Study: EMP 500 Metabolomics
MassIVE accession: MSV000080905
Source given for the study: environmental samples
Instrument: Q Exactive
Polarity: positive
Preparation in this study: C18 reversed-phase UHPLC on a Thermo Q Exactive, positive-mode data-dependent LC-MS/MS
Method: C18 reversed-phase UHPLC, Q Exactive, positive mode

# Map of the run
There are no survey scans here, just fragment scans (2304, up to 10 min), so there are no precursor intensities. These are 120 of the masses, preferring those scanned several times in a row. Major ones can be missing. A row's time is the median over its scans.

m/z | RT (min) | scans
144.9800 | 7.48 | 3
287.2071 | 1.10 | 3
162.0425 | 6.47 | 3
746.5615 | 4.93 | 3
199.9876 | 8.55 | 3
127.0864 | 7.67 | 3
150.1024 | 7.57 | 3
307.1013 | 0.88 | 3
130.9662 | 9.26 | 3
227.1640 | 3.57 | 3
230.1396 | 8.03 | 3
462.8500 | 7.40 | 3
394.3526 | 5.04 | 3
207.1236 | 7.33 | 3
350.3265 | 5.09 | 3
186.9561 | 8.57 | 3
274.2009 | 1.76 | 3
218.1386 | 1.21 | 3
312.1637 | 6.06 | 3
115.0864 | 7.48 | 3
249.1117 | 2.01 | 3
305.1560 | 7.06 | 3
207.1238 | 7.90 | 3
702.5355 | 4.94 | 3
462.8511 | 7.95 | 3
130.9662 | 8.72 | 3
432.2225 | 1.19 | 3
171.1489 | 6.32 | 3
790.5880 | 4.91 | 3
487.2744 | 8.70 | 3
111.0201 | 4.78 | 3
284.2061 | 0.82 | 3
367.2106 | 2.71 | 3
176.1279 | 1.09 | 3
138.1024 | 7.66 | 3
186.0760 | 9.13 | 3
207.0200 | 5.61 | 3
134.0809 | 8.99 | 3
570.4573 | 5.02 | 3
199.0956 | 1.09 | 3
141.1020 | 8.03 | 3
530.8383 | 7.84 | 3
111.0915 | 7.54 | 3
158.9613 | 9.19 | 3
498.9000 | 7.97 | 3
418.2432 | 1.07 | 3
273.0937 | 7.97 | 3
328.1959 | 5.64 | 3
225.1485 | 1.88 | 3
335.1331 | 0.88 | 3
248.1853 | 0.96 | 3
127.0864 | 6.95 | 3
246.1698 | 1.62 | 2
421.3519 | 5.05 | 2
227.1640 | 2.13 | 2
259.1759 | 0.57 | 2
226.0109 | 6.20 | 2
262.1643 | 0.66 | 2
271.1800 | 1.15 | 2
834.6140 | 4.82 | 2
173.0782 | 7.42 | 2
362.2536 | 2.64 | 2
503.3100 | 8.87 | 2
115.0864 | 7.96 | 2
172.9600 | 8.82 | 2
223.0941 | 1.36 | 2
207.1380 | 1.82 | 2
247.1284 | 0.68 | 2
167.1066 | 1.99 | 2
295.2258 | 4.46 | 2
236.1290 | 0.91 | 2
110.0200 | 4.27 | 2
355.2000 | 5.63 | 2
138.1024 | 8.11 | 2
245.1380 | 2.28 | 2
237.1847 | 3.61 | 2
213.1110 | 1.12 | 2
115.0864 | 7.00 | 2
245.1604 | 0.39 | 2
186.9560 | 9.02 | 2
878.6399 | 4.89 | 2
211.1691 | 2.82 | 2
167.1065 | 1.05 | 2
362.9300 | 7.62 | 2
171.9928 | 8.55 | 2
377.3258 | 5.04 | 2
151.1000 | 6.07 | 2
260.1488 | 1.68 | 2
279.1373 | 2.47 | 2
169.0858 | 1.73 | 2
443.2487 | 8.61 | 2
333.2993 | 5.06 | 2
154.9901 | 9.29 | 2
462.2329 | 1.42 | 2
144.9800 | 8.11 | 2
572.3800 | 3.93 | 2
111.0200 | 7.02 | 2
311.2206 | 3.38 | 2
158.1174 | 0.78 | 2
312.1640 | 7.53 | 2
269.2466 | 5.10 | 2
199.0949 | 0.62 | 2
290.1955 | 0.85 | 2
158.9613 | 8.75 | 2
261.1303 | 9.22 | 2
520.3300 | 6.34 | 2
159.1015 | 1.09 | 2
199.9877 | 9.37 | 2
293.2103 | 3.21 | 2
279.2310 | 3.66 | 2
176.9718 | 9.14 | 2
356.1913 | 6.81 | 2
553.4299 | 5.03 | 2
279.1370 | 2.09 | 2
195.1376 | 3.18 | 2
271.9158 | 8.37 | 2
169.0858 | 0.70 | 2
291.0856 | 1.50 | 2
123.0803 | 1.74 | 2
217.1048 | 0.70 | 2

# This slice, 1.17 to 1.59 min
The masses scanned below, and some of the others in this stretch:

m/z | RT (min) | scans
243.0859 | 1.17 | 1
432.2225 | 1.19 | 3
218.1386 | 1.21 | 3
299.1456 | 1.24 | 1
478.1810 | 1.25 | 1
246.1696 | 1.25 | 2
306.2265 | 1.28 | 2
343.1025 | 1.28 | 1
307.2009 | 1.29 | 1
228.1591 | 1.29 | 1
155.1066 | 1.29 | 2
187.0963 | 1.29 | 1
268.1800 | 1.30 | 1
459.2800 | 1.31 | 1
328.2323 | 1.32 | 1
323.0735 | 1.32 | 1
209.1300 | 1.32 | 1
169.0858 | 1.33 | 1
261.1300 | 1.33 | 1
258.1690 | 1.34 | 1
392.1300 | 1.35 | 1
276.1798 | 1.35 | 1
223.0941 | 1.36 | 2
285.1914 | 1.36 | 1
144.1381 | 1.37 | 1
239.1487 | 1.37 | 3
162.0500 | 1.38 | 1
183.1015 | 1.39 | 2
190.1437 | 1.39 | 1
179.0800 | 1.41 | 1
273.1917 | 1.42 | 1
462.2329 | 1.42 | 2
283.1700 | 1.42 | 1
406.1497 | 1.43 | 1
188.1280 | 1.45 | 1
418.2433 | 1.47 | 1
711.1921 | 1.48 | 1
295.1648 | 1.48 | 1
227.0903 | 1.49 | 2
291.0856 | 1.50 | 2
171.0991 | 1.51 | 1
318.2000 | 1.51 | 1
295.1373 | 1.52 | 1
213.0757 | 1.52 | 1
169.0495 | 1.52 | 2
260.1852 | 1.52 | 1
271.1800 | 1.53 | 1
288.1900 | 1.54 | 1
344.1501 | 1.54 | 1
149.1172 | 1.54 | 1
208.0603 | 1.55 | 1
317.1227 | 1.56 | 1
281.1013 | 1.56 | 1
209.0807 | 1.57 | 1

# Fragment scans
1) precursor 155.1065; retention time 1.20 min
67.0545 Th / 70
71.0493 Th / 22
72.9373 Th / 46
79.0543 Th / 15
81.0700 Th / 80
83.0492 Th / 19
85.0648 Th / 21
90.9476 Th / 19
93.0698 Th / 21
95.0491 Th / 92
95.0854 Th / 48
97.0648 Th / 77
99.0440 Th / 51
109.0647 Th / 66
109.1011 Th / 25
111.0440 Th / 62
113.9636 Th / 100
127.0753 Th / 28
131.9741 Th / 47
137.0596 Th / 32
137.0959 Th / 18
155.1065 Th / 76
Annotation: Ion C9H15O2+, likely [M+H]+ of C9H14O2; structure open.
Annotated peaks:
- 67.0545 = C5H7+ loss of C4H8O2
- 71.0493 = C4H7O+ loss of C5H8O
- 79.0543 = C6H7+ loss of C3H8O2
- 81.0700 = C6H9+ loss of C3H6O2
- 83.0492 = C5H7O+ loss of C4H8O
- 85.0648 = C5H9O+ loss of C4H6O
- 93.0698 = C7H9+ loss of C2H6O2
- 95.0491 = C6H7O+ loss of C3H8O
- 95.0854 = C7H11+ loss of C2H4O2
- 97.0648 = C6H9O+ loss of C3H6O
- 99.0440 = C5H7O2+ loss of C4H8
- 109.0647 = C7H9O+ loss of C2H6O
- 109.1011 = C8H13+ loss of CH2O2
- 111.0440 = C6H7O2+ loss of C3H8
- 127.0753 = C7H11O2+ loss of C2H4
- 137.0959 = C9H13O+ loss of H2O
- 155.1065 = C9H15O2+ precursor

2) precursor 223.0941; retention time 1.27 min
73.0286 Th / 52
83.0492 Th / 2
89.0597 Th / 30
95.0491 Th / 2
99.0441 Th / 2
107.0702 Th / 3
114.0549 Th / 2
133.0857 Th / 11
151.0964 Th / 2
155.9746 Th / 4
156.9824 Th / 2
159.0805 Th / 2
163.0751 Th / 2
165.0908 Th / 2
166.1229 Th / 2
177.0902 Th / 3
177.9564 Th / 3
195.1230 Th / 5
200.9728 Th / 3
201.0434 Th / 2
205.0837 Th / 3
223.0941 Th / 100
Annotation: Ion formula probably C10H16NaO4+. Another ion of the same compound would help confirm this.
Annotated peaks:
- 73.0286 = C3H5O2+
- 89.0597 = C4H9O2+
- 107.0702 = C4H11O3+
- 133.0857 = C6H13O3+ loss of C4H3NaO
- 165.0908 = C10H13O2+
- 205.0837 = C10H14NaO3+ loss of H2O
- 223.0941 = C10H16NaO4+ precursor

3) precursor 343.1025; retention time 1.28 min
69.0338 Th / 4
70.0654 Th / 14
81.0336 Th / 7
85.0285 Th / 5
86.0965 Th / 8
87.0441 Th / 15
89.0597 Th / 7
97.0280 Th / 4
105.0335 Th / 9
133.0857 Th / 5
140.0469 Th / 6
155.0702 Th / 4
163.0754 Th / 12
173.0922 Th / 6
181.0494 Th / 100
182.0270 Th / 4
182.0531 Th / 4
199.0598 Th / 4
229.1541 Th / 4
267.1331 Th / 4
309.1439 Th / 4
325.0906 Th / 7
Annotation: Neutral losses: C6H10O5 to 181.0494. By mass alone: 173.0922 C7H13N2O3+, 89.0597 C4H9O2+, 87.0441 C4H7O2+, 86.0965 C5H12N+, 85.0285 C4H5O2+, 81.0336 C5H5O+, 70.0654 C4H8N+.

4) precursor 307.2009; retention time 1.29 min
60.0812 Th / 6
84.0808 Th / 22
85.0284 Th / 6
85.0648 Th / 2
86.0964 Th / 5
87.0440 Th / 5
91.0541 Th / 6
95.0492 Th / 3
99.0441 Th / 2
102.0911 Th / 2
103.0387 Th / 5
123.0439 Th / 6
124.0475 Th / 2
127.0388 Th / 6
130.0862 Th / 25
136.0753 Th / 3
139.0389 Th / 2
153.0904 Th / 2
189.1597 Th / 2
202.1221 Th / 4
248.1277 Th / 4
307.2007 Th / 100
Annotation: Ion C17H27N2O3+, likely [M]+ of C17H27N2O3; structure open.
Chance of each structure for C17H27N2O3 [M]+:
- C[N+](C)(C)CCCCC(NC(=O)Cc1ccccc1)C(=O)O (in silico), p=0.19
- something else, p=0.81
Annotated peaks:
- 60.0812 = C3H10N+
- 84.0808 = C5H10N+
- 85.0284 = C4H5O2+
- 85.0648 = C5H9O+
- 86.0964 = C5H12N+
- 87.0440 = C4H7O2+
- 91.0541 = C7H7+
- 95.0492 = C6H7O+
- 99.0441 = C5H7O2+
- 102.0911 = C5H12NO+
- 103.0387 = C4H7O3+
- 123.0439 = C7H7O2+
- 127.0388 = C6H7O3+
- 130.0862 = C6H12NO2+
- 136.0753 = C8H10NO+
- 139.0389 = C7H7O3+
- 153.0904 = C9H13O2+
- 189.1597 = C9H21N2O2+
- 202.1221 = C13H16NO+
- 248.1277 = C14H18NO3+ loss of C3H9N
- 307.2007 = C17H27N2O3+ precursor

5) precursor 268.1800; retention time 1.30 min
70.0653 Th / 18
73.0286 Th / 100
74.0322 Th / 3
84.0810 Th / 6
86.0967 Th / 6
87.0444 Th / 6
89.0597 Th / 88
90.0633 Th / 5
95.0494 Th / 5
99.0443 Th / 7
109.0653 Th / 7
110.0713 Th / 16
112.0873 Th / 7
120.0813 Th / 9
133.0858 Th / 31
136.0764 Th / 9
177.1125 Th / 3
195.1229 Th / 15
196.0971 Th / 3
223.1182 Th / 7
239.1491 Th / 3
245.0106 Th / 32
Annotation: Ion formula probably C17H22N3+. May be an in-source fragment. Much of the strong signal is not assigned to this ion.

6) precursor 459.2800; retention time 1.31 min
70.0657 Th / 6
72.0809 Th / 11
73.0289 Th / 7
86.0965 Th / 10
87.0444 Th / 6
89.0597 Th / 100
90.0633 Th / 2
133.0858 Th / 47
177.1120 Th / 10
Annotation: By mass alone: 133.0858 C6H13O3+, 89.0597 C4H9O2+, 87.0444 C4H7O2+, 86.0965 C5H12N+, 73.0289 C3H5O2+, 72.0809 C4H10N+, 70.0657 C4H8N+.

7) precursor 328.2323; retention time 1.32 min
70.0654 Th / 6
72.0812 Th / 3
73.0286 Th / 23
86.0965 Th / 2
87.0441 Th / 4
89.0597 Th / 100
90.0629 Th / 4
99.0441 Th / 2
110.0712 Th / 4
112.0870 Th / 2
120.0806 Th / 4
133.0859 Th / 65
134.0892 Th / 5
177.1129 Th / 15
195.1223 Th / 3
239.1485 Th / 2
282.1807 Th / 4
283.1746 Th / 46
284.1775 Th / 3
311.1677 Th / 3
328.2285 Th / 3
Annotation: [M+NH4]+ of C14H30O7; best candidate, uncertain: CCOCCOCCOCCOCCOCCOCCO.
Chance of each structure for C14H30O7 [M+NH4]+:
- CCOCCOCCOCCOCCOCCOCCO, p=0.60
- something else, p=0.40
Annotated peaks:
- 73.0286 = C3H5O2+
- 89.0597 = C4H9O2+
- 133.0859 = C6H13O3+
- 177.1129 = C8H17O4+
- 283.1746 = C12H27O7+ loss of C2H7N

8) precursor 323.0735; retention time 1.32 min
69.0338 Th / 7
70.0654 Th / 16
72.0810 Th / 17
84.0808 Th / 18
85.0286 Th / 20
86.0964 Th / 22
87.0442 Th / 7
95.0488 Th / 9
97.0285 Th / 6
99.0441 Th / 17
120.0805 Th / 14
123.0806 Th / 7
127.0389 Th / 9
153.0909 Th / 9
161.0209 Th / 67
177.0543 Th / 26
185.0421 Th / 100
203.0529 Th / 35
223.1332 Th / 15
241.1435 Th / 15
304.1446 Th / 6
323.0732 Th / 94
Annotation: Neutral losses: C6H10O5 to 161.0209. By mass alone: 127.0389 C6H7O3+, 123.0806 C8H11O+, 120.0805 C8H10N+, 99.0441 C5H7O2+, 97.0285 C5H5O2+, 87.0442 C4H7O2+, 86.0964 C5H12N+, 85.0286 C4H5O2+, 84.0808 C5H10N+, 72.0810 C4H10N+, 70.0654 C4H8N+, 69.0338 C4H5O+.

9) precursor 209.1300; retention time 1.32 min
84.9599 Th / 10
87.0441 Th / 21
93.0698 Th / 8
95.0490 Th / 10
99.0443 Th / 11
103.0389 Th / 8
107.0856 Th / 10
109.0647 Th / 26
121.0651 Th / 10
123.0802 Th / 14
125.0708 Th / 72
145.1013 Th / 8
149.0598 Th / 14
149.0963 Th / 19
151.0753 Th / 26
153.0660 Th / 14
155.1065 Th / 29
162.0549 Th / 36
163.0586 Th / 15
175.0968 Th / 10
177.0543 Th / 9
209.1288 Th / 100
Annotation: By mass alone: 153.0660 C7H9N2O2+, 149.0963 C10H13O+, 145.1013 C11H13+, 125.0708 C6H9N2O+, 121.0651 C8H9O+, 109.0647 C7H9O+, 107.0856 C8H11+, 99.0443 C5H7O2+, 93.0698 C7H9+, 87.0441 C4H7O2+.

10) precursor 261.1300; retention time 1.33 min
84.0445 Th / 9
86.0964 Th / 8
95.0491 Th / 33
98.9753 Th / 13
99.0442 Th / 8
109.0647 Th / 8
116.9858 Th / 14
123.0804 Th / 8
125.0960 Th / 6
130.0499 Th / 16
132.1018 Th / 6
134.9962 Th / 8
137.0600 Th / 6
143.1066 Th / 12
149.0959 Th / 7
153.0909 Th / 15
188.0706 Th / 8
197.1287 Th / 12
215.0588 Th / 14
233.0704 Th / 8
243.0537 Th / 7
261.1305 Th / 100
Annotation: By mass alone: 125.0960 C8H13O+, 123.0804 C8H11O+, 109.0647 C7H9O+, 95.0491 C6H7O+.

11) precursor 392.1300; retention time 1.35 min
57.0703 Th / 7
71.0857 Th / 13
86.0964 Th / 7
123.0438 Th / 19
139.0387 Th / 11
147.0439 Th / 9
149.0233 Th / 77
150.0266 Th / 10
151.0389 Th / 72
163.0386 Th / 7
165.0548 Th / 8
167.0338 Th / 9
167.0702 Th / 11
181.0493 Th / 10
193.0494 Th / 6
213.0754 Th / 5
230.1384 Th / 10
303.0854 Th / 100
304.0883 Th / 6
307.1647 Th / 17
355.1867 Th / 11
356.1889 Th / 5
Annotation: By mass alone: 86.0964 C5H12N+, 71.0857 C5H11+, 57.0703 C4H9+. Tentative formulas, best first: C14H22N3O10+, score 0.43; C15H26N3O5S2+, score 0.12.

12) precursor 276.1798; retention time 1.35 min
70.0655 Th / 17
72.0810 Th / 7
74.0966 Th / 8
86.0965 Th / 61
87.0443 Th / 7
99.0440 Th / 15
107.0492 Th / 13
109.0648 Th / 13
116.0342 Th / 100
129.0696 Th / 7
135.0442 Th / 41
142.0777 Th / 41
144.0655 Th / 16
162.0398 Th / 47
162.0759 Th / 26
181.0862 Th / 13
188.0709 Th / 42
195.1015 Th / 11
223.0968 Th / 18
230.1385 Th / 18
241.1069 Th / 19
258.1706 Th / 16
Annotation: Ion formula probably C13H26NO5+.
Annotated peaks:
- 70.0655 = C4H8N+
- 72.0810 = C4H10N+
- 74.0966 = C4H12N+
- 86.0965 = C5H12N+
- 87.0443 = C4H7O2+
- 99.0440 = C5H7O2+
- 107.0492 = C7H7O+
- 109.0648 = C7H9O+
- 116.0342 = C4H6NO3+
- 129.0696 = C10H9+
- 135.0442 = C8H7O2+
- 142.0777 = C11H10+•
- 144.0655 = C6H10NO3+
- 162.0398 = C5H8NO5+
- 162.0759 = C6H12NO4+
- 181.0862 = C10H13O3+
- 195.1015 = C11H15O3+
- 230.1385 = C11H20NO4+ loss of C2H6O
- 258.1706 = C13H24NO4+ loss of H2O

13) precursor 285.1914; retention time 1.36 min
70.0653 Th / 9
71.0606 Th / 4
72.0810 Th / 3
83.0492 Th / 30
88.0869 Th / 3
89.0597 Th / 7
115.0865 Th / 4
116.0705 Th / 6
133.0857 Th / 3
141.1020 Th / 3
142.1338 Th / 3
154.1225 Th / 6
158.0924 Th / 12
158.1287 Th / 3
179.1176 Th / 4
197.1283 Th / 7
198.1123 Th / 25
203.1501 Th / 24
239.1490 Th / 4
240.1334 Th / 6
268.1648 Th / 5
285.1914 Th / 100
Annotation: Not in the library, but it fragments like a known compound (CCC=CC(=O)NC(CCCNC(=N)N)C(=O)O) offset by +28.0313 = +C2H4. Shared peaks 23, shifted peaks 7. So [M+H]+ of C13H24N4O3. The formula is firmer than the structure.
Annotated peaks:
- 70.0653 = C4H8N+
- 72.0810 = C4H10N+
- 83.0492 = C5H7O+
- 88.0869 = C3H10N3+
- 115.0865 = C5H11N2O+
- 116.0705 = C5H10NO2+
- 141.1020 = C7H13N2O+
- 142.1338 = C7H16N3+
- 154.1225 = C9H16NO+
- 158.0924 = C6H12N3O2+
- 158.1287 = C7H16N3O+
- 179.1176 = C10H15N2O+
- 197.1283 = C10H17N2O2+ loss of C3H8N2O
- 198.1123 = C10H16NO3+ loss of C3H9N3
- 203.1501 = C8H19N4O2+ loss of C5H6O
- 239.1490 = C11H19N4O2+ loss of C2H6O
- 240.1334 = C11H18N3O3+ loss of C2H7N
- 268.1648 = C13H22N3O3+ loss of NH3
- 285.1914 = C13H25N4O3+ precursor

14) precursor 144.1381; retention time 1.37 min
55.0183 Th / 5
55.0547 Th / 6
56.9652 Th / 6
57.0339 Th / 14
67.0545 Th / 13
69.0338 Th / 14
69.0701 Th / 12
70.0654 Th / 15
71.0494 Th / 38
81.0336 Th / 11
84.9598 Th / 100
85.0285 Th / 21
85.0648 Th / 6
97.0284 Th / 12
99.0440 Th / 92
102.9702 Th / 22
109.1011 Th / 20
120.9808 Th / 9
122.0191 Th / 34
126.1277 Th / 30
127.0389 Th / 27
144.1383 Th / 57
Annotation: Ion C8H18NO+, likely [M+H]+ of C8H17NO; structure open. Much of the strong signal is not assigned to this ion.

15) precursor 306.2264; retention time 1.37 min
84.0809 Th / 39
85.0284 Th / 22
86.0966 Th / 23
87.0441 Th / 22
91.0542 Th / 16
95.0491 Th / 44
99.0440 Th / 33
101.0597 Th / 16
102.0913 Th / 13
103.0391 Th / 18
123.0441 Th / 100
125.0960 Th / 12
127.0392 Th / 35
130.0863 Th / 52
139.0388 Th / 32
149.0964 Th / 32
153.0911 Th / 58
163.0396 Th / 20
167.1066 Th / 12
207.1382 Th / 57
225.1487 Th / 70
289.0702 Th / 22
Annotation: Ion formula probably C15H32NO5+. A better scan would help confirm this.
Annotated peaks:
- 85.0284 = C4H5O2+
- 87.0441 = C4H7O2+
- 91.0542 = C7H7+
- 95.0491 = C6H7O+
- 99.0440 = C5H7O2+
- 101.0597 = C5H9O2+
- 103.0391 = C4H7O3+
- 123.0441 = C7H7O2+
- 125.0960 = C8H13O+
- 127.0392 = C6H7O3+
- 139.0388 = C7H7O3+
- 149.0964 = C10H13O+
- 153.0911 = C9H13O2+
- 167.1066 = C10H15O2+
- 207.1382 = C13H19O2+
- 225.1487 = C13H21O3+

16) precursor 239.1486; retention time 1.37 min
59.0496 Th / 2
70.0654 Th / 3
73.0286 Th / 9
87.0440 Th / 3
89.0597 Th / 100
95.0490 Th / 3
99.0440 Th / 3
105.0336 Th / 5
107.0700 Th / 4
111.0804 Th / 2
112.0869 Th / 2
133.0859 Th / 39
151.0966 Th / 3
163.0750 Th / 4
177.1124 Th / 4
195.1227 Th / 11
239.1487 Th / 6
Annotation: Likely pentaethylene glycol, OCCOCCOCCOCCOCCO (C10H22O6, [M+H]+).
Chance of each structure for C10H22O6 [M+H]+:
- pentaethylene glycol, OCCOCCOCCOCCOCCO, p=0.85
- something else, p=0.15
Annotated peaks:
- 73.0286 = C3H5O2+
- 89.0597 = C4H9O2+ (*CCOCCO)
- 105.0336 = C7H5O+
- 133.0859 = C6H13O3+ (*CCOCCOCCO)
- 195.1227 = C8H19O5+ loss of C2H4O
- 239.1487 = C10H23O6+ precursor

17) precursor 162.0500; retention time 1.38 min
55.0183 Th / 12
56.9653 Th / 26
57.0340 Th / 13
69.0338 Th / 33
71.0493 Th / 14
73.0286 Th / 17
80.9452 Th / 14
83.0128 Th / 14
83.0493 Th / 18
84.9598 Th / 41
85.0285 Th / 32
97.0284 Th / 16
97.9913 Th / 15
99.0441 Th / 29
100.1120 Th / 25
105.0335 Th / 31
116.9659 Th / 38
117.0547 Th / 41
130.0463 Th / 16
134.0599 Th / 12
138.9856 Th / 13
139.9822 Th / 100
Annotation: No annotation.

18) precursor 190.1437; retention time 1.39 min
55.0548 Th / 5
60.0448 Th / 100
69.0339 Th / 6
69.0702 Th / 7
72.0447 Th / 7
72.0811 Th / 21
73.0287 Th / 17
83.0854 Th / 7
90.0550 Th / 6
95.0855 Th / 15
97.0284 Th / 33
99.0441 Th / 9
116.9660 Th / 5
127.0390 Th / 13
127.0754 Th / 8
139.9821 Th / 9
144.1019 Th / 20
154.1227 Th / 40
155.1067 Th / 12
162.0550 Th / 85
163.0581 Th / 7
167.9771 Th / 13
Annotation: Ion C9H20NO3+, likely [M+H]+ of C9H19NO3; structure open.
Annotated peaks:
- 55.0548 = C4H7+
- 60.0448 = C2H6NO+
- 69.0339 = C4H5O+
- 69.0702 = C5H9+
- 72.0447 = C3H6NO+
- 72.0811 = C4H10N+
- 73.0287 = C3H5O2+
- 83.0854 = C6H11+
- 90.0550 = C3H8NO2+
- 95.0855 = C7H11+
- 97.0284 = C5H5O2+
- 99.0441 = C5H7O2+
- 127.0754 = C7H11O2+
- 144.1019 = C7H14NO2+ loss of C2H6O
- 154.1227 = C9H16NO+ loss of 2 H2O
- 155.1067 = C9H15O2+ loss of H2O + NH3

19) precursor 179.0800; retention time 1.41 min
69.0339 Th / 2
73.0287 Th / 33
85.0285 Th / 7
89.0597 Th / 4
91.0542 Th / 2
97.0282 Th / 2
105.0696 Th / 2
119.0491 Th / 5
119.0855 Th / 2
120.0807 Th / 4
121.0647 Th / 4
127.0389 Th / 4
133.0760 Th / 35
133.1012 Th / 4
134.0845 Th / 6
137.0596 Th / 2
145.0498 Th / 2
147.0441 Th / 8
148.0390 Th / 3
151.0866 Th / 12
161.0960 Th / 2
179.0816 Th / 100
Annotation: By mass alone: 151.0866 C8H11N2O+, 133.0760 C8H9N2+, 121.0647 C8H9O+, 120.0807 C8H10N+, 105.0696 C8H9+, 91.0542 C7H7+, 89.0597 C4H9O2+, 85.0285 C4H5O2+, 73.0287 C3H5O2+, 69.0339 C4H5O+.

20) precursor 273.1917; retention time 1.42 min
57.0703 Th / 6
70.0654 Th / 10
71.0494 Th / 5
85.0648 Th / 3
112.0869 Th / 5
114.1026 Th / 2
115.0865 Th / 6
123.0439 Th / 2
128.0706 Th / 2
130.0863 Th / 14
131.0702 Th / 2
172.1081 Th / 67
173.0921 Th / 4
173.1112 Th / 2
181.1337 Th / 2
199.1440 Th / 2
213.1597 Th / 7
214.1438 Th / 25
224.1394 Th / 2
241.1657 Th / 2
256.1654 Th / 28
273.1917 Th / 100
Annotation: Level 3: related to the [M+H]+ ion of Arg-C5:0, CCCCC(=O)NC(CCCNC(=N)N)C(=O)O, with +CH2 (+14.0157 Da). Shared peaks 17, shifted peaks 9. So [M+H]+ of C12H24N4O3. The link is tentative.
Annotated peaks:
- 57.0703 = C4H9+
- 70.0654 = C4H8N+
- 71.0494 = C4H7O+
- 85.0648 = C5H9O+
- 112.0869 = C5H10N3+
- 114.1026 = C5H12N3+
- 115.0865 = C5H11N2O+
- 128.0706 = C6H10NO2+
- 130.0863 = C6H12NO2+
- 172.1081 = C7H14N3O2+
- 173.0921 = C7H13N2O3+
- 181.1337 = C10H17N2O+ loss of C2H8N2O2
- 199.1440 = C10H19N2O2+ loss of C2H6N2O
- 213.1597 = C11H21N2O2+ loss of CH4N2O
- 214.1438 = C11H20NO3+ loss of CH5N3
- 256.1654 = C12H22N3O3+ loss of NH3
- 273.1917 = C12H25N4O3+ precursor

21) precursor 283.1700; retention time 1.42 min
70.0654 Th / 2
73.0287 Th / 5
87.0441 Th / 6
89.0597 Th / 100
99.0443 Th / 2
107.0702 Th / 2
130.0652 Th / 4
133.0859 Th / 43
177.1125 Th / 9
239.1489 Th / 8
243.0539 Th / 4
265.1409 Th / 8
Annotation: By mass alone: 133.0859 C6H13O3+, 89.0597 C4H9O2+, 87.0441 C4H7O2+, 73.0287 C3H5O2+.

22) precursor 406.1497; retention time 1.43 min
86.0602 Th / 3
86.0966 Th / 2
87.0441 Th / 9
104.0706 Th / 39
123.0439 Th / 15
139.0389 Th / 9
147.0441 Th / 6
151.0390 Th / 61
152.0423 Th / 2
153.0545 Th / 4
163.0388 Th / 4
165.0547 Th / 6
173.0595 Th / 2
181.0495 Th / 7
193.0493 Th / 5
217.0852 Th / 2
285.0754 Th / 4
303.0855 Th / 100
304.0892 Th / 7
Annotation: Ion C20H24NO8+, likely [M+H]+ of C20H23NO8; structure open.
Chance of each structure for C20H23NO8 [M+H]+:
- O=C(O)CCCNCc1c(O)cc(O)c2c1OC(c1ccc(O)c(O)c1)C(O)C2 (in silico), p=0.20
- something else, p=0.80
Annotated peaks:
- 87.0441 = C4H7O2+
- 104.0706 = C4H10NO2+
- 123.0439 = C7H7O2+
- 139.0389 = C7H7O3+
- 147.0441 = C9H7O2+
- 151.0390 = C8H7O3+
- 163.0388 = C9H7O3+
- 165.0547 = C9H9O3+
- 181.0495 = C9H9O4+
- 193.0493 = C10H9O4+
- 285.0754 = C16H13O5+
- 303.0855 = C16H15O6+

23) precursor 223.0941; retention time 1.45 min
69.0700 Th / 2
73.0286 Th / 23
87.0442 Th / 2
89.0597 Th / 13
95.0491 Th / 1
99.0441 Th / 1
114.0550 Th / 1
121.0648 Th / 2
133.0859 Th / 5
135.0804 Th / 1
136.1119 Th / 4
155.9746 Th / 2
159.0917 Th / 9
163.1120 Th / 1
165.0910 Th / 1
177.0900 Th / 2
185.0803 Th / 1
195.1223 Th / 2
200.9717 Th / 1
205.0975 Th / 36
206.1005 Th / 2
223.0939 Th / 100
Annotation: Ion formula C10H16NaO4+; adduct and structure open. Another ion of the same compound would help confirm this.

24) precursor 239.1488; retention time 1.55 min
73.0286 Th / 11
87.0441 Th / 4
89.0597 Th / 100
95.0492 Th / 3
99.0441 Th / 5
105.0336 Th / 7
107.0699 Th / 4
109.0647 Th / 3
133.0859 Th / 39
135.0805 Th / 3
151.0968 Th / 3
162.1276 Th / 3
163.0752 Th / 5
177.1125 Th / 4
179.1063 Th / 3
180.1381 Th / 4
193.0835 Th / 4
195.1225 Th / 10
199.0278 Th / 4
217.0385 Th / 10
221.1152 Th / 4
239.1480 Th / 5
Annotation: [M+H]+ of C10H22O6; a weak lead is pentaethylene glycol, OCCOCCOCCOCCOCCO or something close to it.
Chance of each structure for C10H22O6 [M+H]+:
- pentaethylene glycol, OCCOCCOCCOCCOCCO, p=0.43
- 2-[2-[1-[2-(2-hydroxyethoxy)ethoxy]ethoxy]ethoxy]ethanol, CC(OCCOCCO)OCCOCCO, p=0.03
- something else, p=0.54
Annotated peaks:
- 73.0286 = C3H5O2+
- 89.0597 = C4H9O2+
- 99.0441 = C5H7O2+
- 105.0336 = C7H5O+
- 133.0859 = C6H13O3+
- 195.1225 = C8H19O5+ loss of C2H4O
- 239.1480 = C10H23O6+ precursor

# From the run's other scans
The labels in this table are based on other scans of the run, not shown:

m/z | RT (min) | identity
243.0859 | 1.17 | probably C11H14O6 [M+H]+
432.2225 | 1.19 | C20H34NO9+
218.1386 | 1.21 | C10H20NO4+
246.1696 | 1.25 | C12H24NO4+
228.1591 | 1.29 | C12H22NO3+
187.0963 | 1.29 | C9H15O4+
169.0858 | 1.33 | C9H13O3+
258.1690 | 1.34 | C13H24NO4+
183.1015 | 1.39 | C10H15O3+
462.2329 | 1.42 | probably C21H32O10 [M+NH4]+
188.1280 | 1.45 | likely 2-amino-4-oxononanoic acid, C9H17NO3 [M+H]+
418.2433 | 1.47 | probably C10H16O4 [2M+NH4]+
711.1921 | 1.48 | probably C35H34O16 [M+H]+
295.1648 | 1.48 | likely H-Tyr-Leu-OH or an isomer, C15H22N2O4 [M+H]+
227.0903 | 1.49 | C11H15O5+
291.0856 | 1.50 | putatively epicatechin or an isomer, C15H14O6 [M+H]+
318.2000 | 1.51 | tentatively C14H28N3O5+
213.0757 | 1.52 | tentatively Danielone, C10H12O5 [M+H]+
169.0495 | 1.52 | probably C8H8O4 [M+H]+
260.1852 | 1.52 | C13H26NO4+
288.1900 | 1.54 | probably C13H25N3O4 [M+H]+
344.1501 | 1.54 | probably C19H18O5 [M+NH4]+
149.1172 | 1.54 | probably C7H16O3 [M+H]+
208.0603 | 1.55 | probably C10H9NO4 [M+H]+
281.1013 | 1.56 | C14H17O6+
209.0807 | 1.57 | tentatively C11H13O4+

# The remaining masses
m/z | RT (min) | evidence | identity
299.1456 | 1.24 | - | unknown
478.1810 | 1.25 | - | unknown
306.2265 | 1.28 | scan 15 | tentatively C15H32NO5+
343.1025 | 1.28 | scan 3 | unknown
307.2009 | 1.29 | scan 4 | probably C17H27N2O3 [M]+
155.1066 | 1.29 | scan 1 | probably C9H14O2 [M+H]+
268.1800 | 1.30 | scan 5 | tentatively C17H22N3+ (the spectrum may be mixed)
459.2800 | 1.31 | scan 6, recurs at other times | unknown (perhaps background, or a peak's tail)
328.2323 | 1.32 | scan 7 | tentatively CCOCCOCCOCCOCCOCCOCCO, C14H30O7 [M+NH4]+, usually a lab contaminant
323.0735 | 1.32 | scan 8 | unknown
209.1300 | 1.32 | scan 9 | unknown
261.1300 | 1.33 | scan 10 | unknown
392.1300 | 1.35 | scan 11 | unknown
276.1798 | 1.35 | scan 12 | tentatively C13H26NO5+
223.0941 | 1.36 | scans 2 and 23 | tentatively C10H16NaO4+
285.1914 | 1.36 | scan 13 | probably C13H24N4O3 [M+H]+
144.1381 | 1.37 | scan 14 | probably C8H17NO [M+H]+ (the spectrum may be mixed)
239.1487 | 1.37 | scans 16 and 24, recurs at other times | likely pentaethylene glycol, C10H22O6 [M+H]+, usually a lab contaminant (perhaps background, or a peak's tail)
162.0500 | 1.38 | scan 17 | unknown
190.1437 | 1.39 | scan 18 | probably C9H19NO3 [M+H]+
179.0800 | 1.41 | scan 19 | unknown
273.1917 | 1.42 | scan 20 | probably C12H24N4O3 [M+H]+
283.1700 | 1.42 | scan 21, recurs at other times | unknown (perhaps background, or a peak's tail)
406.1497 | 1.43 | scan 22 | probably C20H23NO8 [M+H]+
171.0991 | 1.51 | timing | probably [M+Na]+ of the molecule that gives 149.1172 (C7H16O3)
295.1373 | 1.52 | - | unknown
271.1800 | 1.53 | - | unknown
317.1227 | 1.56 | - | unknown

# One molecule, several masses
- At 1.54 min, 2 masses probably come from one molecule, C7H16O3: 149.1172 [M+H]+ and 171.0991 [M+Na]+.